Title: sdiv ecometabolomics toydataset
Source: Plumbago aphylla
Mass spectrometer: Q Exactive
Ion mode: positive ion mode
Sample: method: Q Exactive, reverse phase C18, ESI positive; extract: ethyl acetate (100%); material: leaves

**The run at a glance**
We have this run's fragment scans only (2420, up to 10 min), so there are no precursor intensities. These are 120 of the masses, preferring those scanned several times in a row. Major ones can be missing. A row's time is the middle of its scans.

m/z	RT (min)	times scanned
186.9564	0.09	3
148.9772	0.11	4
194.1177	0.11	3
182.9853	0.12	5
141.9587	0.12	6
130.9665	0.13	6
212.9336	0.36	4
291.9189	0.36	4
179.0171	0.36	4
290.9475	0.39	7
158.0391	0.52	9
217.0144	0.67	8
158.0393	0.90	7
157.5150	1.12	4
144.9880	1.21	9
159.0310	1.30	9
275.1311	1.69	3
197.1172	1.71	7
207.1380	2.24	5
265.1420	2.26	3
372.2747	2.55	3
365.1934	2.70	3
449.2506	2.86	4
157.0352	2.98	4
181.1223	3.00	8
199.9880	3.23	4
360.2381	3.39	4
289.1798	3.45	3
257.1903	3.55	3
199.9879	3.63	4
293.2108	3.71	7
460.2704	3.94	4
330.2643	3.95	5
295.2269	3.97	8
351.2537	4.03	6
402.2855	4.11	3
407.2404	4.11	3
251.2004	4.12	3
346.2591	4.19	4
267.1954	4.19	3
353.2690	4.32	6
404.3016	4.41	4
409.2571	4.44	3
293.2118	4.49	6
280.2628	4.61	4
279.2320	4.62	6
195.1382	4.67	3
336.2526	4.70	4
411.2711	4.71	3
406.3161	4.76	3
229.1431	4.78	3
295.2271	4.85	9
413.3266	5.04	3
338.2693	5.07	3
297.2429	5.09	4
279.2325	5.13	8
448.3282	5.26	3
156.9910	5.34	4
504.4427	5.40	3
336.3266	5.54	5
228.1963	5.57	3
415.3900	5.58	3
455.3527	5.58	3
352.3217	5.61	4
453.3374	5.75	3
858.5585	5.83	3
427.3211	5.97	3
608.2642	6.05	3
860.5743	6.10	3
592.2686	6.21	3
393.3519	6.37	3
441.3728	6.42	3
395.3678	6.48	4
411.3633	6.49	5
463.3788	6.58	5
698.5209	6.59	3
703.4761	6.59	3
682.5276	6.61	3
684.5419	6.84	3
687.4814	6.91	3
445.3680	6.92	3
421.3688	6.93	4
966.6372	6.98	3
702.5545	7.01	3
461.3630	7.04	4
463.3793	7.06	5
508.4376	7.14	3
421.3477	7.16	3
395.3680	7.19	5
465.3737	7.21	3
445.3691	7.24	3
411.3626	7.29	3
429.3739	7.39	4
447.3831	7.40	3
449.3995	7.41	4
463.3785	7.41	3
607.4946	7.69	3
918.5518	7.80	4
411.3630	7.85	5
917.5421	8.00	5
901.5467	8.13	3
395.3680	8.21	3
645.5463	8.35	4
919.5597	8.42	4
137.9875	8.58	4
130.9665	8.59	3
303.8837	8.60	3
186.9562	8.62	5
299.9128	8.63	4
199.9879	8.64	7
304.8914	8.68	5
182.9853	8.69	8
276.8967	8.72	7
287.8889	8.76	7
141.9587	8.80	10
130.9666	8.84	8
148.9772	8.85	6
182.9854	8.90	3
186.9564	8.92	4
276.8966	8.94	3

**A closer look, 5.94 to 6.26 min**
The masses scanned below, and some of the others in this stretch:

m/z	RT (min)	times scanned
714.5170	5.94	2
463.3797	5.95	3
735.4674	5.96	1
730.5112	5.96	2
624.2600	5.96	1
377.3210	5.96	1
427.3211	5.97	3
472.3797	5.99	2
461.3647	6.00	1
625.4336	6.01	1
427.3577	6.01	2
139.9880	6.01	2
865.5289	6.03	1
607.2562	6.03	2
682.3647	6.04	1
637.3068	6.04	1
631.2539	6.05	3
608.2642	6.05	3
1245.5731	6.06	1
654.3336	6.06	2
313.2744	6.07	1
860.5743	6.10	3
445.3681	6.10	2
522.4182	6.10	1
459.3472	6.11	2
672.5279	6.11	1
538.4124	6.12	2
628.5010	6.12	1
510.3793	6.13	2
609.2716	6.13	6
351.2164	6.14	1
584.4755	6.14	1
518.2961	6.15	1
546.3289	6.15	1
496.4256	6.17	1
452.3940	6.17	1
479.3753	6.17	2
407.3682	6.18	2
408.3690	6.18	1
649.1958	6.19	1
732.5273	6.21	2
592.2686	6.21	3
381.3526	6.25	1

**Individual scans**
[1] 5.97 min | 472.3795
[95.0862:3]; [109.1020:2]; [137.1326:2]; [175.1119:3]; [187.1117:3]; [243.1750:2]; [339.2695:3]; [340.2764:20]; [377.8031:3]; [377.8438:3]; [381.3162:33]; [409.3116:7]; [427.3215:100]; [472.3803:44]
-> Mass differences fit C2H7N to 427.3215, C3H9NO2 to 381.3162. Assigned product ions: 427.3215 C28H43O3+, 381.3162 C27H41O+. Ion formula probably C30H50NO3+. Estimated probability 0.62.

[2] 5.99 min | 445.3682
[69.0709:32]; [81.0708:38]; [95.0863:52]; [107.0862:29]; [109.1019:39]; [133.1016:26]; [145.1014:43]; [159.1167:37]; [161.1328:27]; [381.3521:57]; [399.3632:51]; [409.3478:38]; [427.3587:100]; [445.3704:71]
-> Peaks explained: 427.3587 C29H47O2+, 145.1014 C11H13+, 95.0863 C7H11+. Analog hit: a known compound | CC(C)CCCC(C)C1CCC2C3CC4OC45CC(O)CCC5(C)C3CCC12C | [M+H]+ | delta +42.0106 | +C2H2O. (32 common, 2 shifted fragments) That gives C29H48O3 ([M+H]+). The link is tentative.

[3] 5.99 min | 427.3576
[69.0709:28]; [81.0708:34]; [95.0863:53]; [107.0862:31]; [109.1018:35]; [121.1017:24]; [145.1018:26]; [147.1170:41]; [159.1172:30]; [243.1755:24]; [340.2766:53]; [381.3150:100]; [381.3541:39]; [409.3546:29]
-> Peaks explained: 381.3150 C27H41O+, 95.0863 C7H11+. Ion formula C29H47O2+; adduct and structure open. Estimated probability 0.96.

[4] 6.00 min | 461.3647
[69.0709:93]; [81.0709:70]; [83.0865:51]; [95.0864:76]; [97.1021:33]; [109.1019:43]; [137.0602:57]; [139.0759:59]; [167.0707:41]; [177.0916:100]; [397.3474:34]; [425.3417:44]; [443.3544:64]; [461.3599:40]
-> Assigned product ions: 177.0916 C11H13O2+, 69.0709 C5H9+. Ion formula C29H49O4+; adduct and structure open. Estimated probability 0.99. Class: Prenol lipids.

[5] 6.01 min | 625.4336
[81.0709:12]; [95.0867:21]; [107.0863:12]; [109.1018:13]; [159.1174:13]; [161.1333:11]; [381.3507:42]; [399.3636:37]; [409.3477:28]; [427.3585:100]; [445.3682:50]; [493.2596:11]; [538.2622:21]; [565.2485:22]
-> Peaks explained: 445.3682 C29H49O3+, 427.3585 C29H47O2+. Ion C35H61O9+, likely [M+H]+ of C35H60O9; structure open. Estimated probability 0.89.

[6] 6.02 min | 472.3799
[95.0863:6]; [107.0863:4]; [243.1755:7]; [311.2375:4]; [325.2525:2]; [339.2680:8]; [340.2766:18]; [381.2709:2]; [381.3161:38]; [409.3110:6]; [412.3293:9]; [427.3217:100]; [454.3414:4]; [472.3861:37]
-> Mass differences fit C2H7N to 427.3217, C3H9NO2 to 381.3161. Fragments: 427.3217 C28H43O3+, 381.3161 C27H41O+, 339.2680 C24H35O+, 243.1755 C17H23O+. Ion formula probably C30H50NO3+. Estimated probability 0.62.

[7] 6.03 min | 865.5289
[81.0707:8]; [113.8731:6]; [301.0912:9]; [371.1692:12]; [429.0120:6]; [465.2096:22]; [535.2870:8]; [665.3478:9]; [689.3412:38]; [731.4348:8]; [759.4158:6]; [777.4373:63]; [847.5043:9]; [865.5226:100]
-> Fragments with one fitting formula: 81.0707 C6H9+. Formula: undetermined. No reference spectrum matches.

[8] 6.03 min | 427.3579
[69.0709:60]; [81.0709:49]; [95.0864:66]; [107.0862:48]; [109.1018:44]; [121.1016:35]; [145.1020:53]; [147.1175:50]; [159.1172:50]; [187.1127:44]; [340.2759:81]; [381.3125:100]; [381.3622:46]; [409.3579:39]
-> Fragment formulas: 95.0864 C7H11+, 69.0709 C5H9+. Ion formula probably C29H47O2+. Estimated probability 0.71.

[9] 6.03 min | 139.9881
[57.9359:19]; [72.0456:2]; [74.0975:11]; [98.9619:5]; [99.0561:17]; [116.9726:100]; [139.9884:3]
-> Likely inorganic or metal-containing ion. A better scan would help confirm this. Estimated probability 0.72.

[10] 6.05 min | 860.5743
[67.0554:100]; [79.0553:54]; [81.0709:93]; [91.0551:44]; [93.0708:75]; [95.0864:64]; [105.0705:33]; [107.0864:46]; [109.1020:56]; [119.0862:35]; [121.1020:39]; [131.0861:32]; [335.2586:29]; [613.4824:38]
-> Fragments with one fitting formula: 109.1020 C8H13+, 95.0864 C7H11+, 93.0708 C7H9+, 81.0709 C6H9+, 67.0554 C5H7+. Formula: undetermined. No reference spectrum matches.

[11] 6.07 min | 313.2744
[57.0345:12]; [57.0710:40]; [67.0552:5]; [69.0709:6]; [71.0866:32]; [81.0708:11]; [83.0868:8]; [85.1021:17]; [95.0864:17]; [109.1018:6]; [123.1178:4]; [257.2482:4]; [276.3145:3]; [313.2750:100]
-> Fragment formulas: 95.0864 C7H11+, 85.1021 C6H13+, 71.0866 C5H11+, 57.0710 C4H9+. Ion formula C19H37O3+; adduct and structure open. Estimated probability 1.00. Class: Glycerolipids.

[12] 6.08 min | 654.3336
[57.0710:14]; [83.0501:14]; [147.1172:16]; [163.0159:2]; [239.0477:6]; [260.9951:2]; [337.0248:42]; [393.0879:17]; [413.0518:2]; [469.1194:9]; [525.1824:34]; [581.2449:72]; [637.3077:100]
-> Mass differences fit NH3 to 637.3077. Fragments: 637.3077 C33H51O8P2+, 581.2449 C29H43O8P2+, 337.0248 C11H15O8P2+. Tentatively CC(C)(C)c1ccc(OP2(=O)OCC3(CO2)COP(=O)(Oc2ccc(C(C)(C)C)cc2C(C)(C)C)OC3)c(C(C)(C)C)c1 (C33H50O8P2, [M+NH4]+). Estimated probability 0.51.
Structure candidates for C33H50O8P2 [M+NH4]+, most likely first: CC(C)(C)c1ccc(OP2(=O)OCC3(CO2)COP(=O)(Oc2ccc(C(C)(C)C)cc2C(C)(C)C)OC3)c(C(C)(C)C)c1 (51%) | none of these (49%)

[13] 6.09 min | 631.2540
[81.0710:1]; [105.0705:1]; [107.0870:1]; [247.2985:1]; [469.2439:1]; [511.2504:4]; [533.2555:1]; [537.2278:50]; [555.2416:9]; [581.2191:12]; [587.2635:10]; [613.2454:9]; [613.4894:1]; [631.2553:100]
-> Mass differences fit H2O to 613.2454, CO2 to 587.2635. Ion formula probably C35H36N4NaO6+. This ion alone may not settle the call. Estimated probability 0.68.

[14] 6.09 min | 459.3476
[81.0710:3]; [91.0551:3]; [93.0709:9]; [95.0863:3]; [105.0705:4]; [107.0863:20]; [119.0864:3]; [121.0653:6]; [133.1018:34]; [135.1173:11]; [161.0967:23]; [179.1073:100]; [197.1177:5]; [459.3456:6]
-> Fragment formulas: 179.1073 C11H15O2+, 161.0967 C11H13O+, 107.0863 C8H11+. Ion formula probably C29H47O4+. Estimated probability 0.58.

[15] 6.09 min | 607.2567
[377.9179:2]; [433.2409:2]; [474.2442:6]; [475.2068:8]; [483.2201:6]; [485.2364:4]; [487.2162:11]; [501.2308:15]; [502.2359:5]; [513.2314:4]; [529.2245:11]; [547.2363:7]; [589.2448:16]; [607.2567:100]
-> Mass differences fit C2H4O2 to 547.2363. Formula candidates: C35H35N4O6+ 0.09. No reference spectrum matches.

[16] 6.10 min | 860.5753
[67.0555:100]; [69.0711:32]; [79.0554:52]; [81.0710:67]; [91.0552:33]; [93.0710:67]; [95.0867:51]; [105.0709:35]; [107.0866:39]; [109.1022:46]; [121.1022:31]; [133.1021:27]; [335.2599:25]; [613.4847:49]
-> Fragments with one fitting formula: 95.0867 C7H11+, 93.0710 C7H9+, 81.0710 C6H9+, 79.0554 C6H7+, 67.0555 C5H7+. Formula: undetermined. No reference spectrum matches.

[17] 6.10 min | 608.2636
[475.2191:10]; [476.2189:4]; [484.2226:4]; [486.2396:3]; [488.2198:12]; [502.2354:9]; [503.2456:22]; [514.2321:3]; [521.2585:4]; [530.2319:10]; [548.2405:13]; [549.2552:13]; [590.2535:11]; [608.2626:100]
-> Mass differences fit H2O to 590.2535. Formula candidates: C30H43NO10P+ 0.79. The first would be C30H42NO10P as [M+H]+. Assuming C30H43NO10P+: assigned product ions: 590.2535 C30H41NO9P+, 548.2405 C28H39NO8P+, 530.2319 C28H37NO7P+, 488.2198 C26H35NO6P+. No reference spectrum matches.

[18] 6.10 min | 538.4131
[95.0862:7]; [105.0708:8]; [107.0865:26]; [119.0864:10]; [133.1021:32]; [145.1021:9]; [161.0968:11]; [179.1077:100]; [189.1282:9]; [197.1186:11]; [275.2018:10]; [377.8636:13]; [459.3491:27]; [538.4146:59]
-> Fragments with one fitting formula: 145.1021 C11H13+, 119.0864 C9H11+, 107.0865 C8H11+, 105.0708 C8H9+, 95.0862 C7H11+. Formula candidates: C31H56NO6+ 0.43. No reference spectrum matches.

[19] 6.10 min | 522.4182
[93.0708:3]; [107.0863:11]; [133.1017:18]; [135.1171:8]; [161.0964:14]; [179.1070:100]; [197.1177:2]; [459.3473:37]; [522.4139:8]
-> Fragments with one fitting formula: 135.1171 C10H15+, 107.0863 C8H11+. Formula candidates: C31H56NO5+ 0.37. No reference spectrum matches.

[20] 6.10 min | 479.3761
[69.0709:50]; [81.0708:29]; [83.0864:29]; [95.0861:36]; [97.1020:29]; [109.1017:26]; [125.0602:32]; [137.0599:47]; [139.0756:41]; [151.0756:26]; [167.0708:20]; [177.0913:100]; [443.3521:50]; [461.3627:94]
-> Ion C29H51O5+, likely [M+H]+ of C29H50O5; structure open. Estimated probability 0.83.

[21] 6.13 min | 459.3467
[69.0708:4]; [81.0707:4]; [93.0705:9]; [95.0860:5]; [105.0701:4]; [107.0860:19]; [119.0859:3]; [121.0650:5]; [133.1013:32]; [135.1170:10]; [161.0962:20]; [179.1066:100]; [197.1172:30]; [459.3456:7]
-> Fragment formulas: 197.1172 C11H17O3+, 179.1066 C11H15O2+. Ion formula probably C29H47O4+. Estimated probability 0.58.

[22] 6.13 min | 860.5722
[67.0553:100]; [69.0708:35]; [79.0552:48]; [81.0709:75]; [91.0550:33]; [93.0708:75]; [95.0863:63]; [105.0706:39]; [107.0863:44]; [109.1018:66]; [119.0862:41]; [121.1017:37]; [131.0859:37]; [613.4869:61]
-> Fragments with one fitting formula: 109.1018 C8H13+, 95.0863 C7H11+, 93.0708 C7H9+, 81.0709 C6H9+, 67.0553 C5H7+. Formula: undetermined. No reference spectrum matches.

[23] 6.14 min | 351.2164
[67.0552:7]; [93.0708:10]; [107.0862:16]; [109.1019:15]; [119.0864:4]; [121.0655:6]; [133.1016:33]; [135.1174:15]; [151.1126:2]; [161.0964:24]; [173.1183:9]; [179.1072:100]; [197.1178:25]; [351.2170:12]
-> Peaks explained: 197.1178 C11H17O3+, 179.1072 C11H15O2+, 161.0964 C11H13O+, 135.1174 C10H15+, 109.1019 C8H13+, 107.0862 C8H11+. Ion C20H31O5+, likely [M+H]+ of C20H30O5; structure open. Estimated probability 0.71.

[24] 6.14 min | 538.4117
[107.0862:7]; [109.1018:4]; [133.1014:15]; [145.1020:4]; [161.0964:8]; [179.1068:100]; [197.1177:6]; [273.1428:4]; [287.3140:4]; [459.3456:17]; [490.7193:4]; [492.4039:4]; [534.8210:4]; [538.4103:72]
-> Fragments: 459.3456 C29H47O4+, 179.1068 C11H15O2+, 161.0964 C11H13O+. Formula only (level 4): C31H55NO6, [M+H]+.

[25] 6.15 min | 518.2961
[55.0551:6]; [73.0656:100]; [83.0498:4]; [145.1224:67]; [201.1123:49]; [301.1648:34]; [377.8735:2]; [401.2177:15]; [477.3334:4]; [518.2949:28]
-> Peaks explained: 145.1224 C8H17O2+, 73.0656 C4H9O+. Ion formula probably C25H44NO10+. Estimated probability 0.65.
Structure candidates for C25H40O10 [M+NH4]+, most likely first: CC(C)C1OC(=O)C(C(C)C)OC(=O)C(C(C)C)OC(=O)C(C(C)C)OC(=O)C(C(C)C)OC1=O (in silico) (16%) | none of these (84%)

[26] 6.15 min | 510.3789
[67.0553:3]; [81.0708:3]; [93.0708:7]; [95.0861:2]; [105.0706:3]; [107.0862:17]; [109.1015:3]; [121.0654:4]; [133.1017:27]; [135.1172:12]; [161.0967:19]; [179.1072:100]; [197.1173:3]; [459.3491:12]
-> Ion C29H52NO6+, likely [M+NH4]+ of C29H48O6; structure open. Estimated probability 0.84.

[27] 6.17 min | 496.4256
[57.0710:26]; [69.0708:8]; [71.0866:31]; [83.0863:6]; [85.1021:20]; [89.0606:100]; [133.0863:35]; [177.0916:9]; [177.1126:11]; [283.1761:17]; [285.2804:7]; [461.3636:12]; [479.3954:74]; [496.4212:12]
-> Fragments: 479.3954 C26H55O7+, 283.1761 C12H27O7+, 177.0916 C11H13O2+, 85.1021 C6H13+, 71.0866 C5H11+, 57.0710 C4H9+. Tentatively 3,6,9,12,15,18-Hexaoxadotriacontan-1-ol, CCCCCCCCCCCCCCOCCOCCOCCOCCOCCOCCO or a related isomer (C26H54O7, [M+NH4]+). Estimated probability 0.56. Class: Organooxygen compounds.

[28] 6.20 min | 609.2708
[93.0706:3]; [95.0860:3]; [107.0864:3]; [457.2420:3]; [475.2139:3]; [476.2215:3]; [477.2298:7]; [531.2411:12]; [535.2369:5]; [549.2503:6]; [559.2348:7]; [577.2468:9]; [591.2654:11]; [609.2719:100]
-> Mass differences fit H2O to 591.2654, CH4O to 577.2468, C2H4O2 to 549.2503, C5H8O4 to 477.2298. Fragments: 591.2654 C35H35N4O5+, 577.2468 C34H33N4O5+, 559.2348 C34H31N4O4+, 549.2503 C33H33N4O4+, 535.2369 C32H31N4O4+, 531.2411 C33H31N4O3+. Ion formula probably C35H37N4O6+. Estimated probability 0.53.

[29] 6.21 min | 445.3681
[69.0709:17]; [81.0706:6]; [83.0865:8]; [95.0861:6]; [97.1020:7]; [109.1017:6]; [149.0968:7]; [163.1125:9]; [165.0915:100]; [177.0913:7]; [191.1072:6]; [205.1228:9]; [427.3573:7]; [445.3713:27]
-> Fragments: 205.1228 C13H17O2+, 165.0915 C10H13O2+, 163.1125 C11H15O+, 97.1020 C7H13+, 83.0865 C6H11+, 69.0709 C5H9+. Ion formula C29H49O3+; adduct and structure open. Estimated probability 1.00.

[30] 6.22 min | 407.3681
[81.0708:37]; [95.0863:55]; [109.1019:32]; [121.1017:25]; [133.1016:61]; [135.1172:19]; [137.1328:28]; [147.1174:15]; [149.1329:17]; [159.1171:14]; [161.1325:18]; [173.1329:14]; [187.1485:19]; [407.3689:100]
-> Assigned product ions: 95.0863 C7H11+, 81.0708 C6H9+. Ion formula C30H47+; adduct and structure open. Estimated probability 0.97.

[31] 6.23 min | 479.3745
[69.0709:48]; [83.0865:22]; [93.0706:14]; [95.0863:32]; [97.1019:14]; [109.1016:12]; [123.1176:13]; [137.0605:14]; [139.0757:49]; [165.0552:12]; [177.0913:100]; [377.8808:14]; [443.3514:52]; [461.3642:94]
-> Peaks explained: 461.3642 C29H49O4+, 443.3514 C29H47O3+, 177.0913 C11H13O2+. Ion formula C29H51O5+; adduct and structure open. Estimated probability 0.98. Class: Prenol lipids.

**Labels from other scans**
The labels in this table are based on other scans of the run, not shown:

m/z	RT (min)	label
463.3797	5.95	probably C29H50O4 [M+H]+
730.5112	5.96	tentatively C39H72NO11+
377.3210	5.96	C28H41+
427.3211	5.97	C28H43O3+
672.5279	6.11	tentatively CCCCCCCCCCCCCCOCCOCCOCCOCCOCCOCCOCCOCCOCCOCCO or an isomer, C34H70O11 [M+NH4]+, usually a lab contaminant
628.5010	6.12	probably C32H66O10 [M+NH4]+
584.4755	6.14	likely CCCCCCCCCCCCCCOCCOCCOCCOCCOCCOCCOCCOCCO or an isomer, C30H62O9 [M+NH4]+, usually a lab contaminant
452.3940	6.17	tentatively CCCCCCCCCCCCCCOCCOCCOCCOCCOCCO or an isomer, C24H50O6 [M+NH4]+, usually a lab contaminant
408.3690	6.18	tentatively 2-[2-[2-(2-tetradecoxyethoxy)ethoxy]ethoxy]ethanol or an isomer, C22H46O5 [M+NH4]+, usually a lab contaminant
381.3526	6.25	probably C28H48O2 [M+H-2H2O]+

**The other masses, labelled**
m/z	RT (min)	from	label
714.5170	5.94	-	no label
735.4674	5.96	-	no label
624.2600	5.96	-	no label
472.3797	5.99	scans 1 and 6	tentatively C30H50NO3+
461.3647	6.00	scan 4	C29H49O4+
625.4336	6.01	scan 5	probably C35H60O9 [M+H]+
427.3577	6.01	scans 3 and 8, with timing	probably [M+H-2H2O]+ of the molecule that gives 463.3797 (C29H50O4)
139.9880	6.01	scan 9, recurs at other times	probably an inorganic or metal-containing ion (perhaps background, or a peak's tail)
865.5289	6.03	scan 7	no label
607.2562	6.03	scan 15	no label
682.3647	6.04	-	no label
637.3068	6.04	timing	probably [M+H]+ of the molecule that gives 654.3336 (C33H50O8P2), usually a lab contaminant
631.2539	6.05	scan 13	tentatively C35H36N4NaO6+
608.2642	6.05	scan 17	no label
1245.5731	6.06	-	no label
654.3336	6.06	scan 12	tentatively CC(C)(C)c1ccc(OP2(=O)OCC3(CO2)COP(=O)(Oc2ccc(C(C)(C)C)cc2C(C)(C)C)OC3)c(C(C)(C)C)c1, C33H50O8P2 [M+NH4]+, usually a lab contaminant
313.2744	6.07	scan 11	C19H37O3+
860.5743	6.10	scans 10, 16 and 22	no label
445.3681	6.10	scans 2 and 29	probably C29H48O3 [M+H]+
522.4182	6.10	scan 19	no label
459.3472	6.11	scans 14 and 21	tentatively C29H47O4+
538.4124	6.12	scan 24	probably C31H55NO6 [M+H]+
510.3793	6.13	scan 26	probably C29H48O6 [M+NH4]+
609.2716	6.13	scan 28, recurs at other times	tentatively C35H37N4O6+ (perhaps background, or a peak's tail)
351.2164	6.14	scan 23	probably C20H30O5 [M+H]+
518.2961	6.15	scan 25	tentatively C25H44NO10+
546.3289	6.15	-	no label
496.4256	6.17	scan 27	tentatively 3,6,9,12,15,18-Hexaoxadotriacontan-1-ol or an isomer, C26H54O7 [M+NH4]+, usually a lab contaminant
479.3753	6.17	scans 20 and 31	probably C29H50O5 [M+H]+
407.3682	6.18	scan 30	C30H47+
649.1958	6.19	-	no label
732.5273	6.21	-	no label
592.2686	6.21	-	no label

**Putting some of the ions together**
- At 5.95 min, 2 masses probably come from one molecule, C29H50O4: 463.3797 [M+H]+ and 427.3577 [M+H-2H2O]+.
- At 6.06 min, 2 masses probably come from one molecule, tentatively CC(C)(C)c1ccc(OP2(=O)OCC3(CO2)COP(=O)(Oc2ccc(C(C)(C)C)cc2C(C)(C)C)OC3)c(C(C)(C)C)c1 (C33H50O8P2), usually a lab contaminant: 654.3336 [M+NH4]+ and 637.3068 [M+H]+.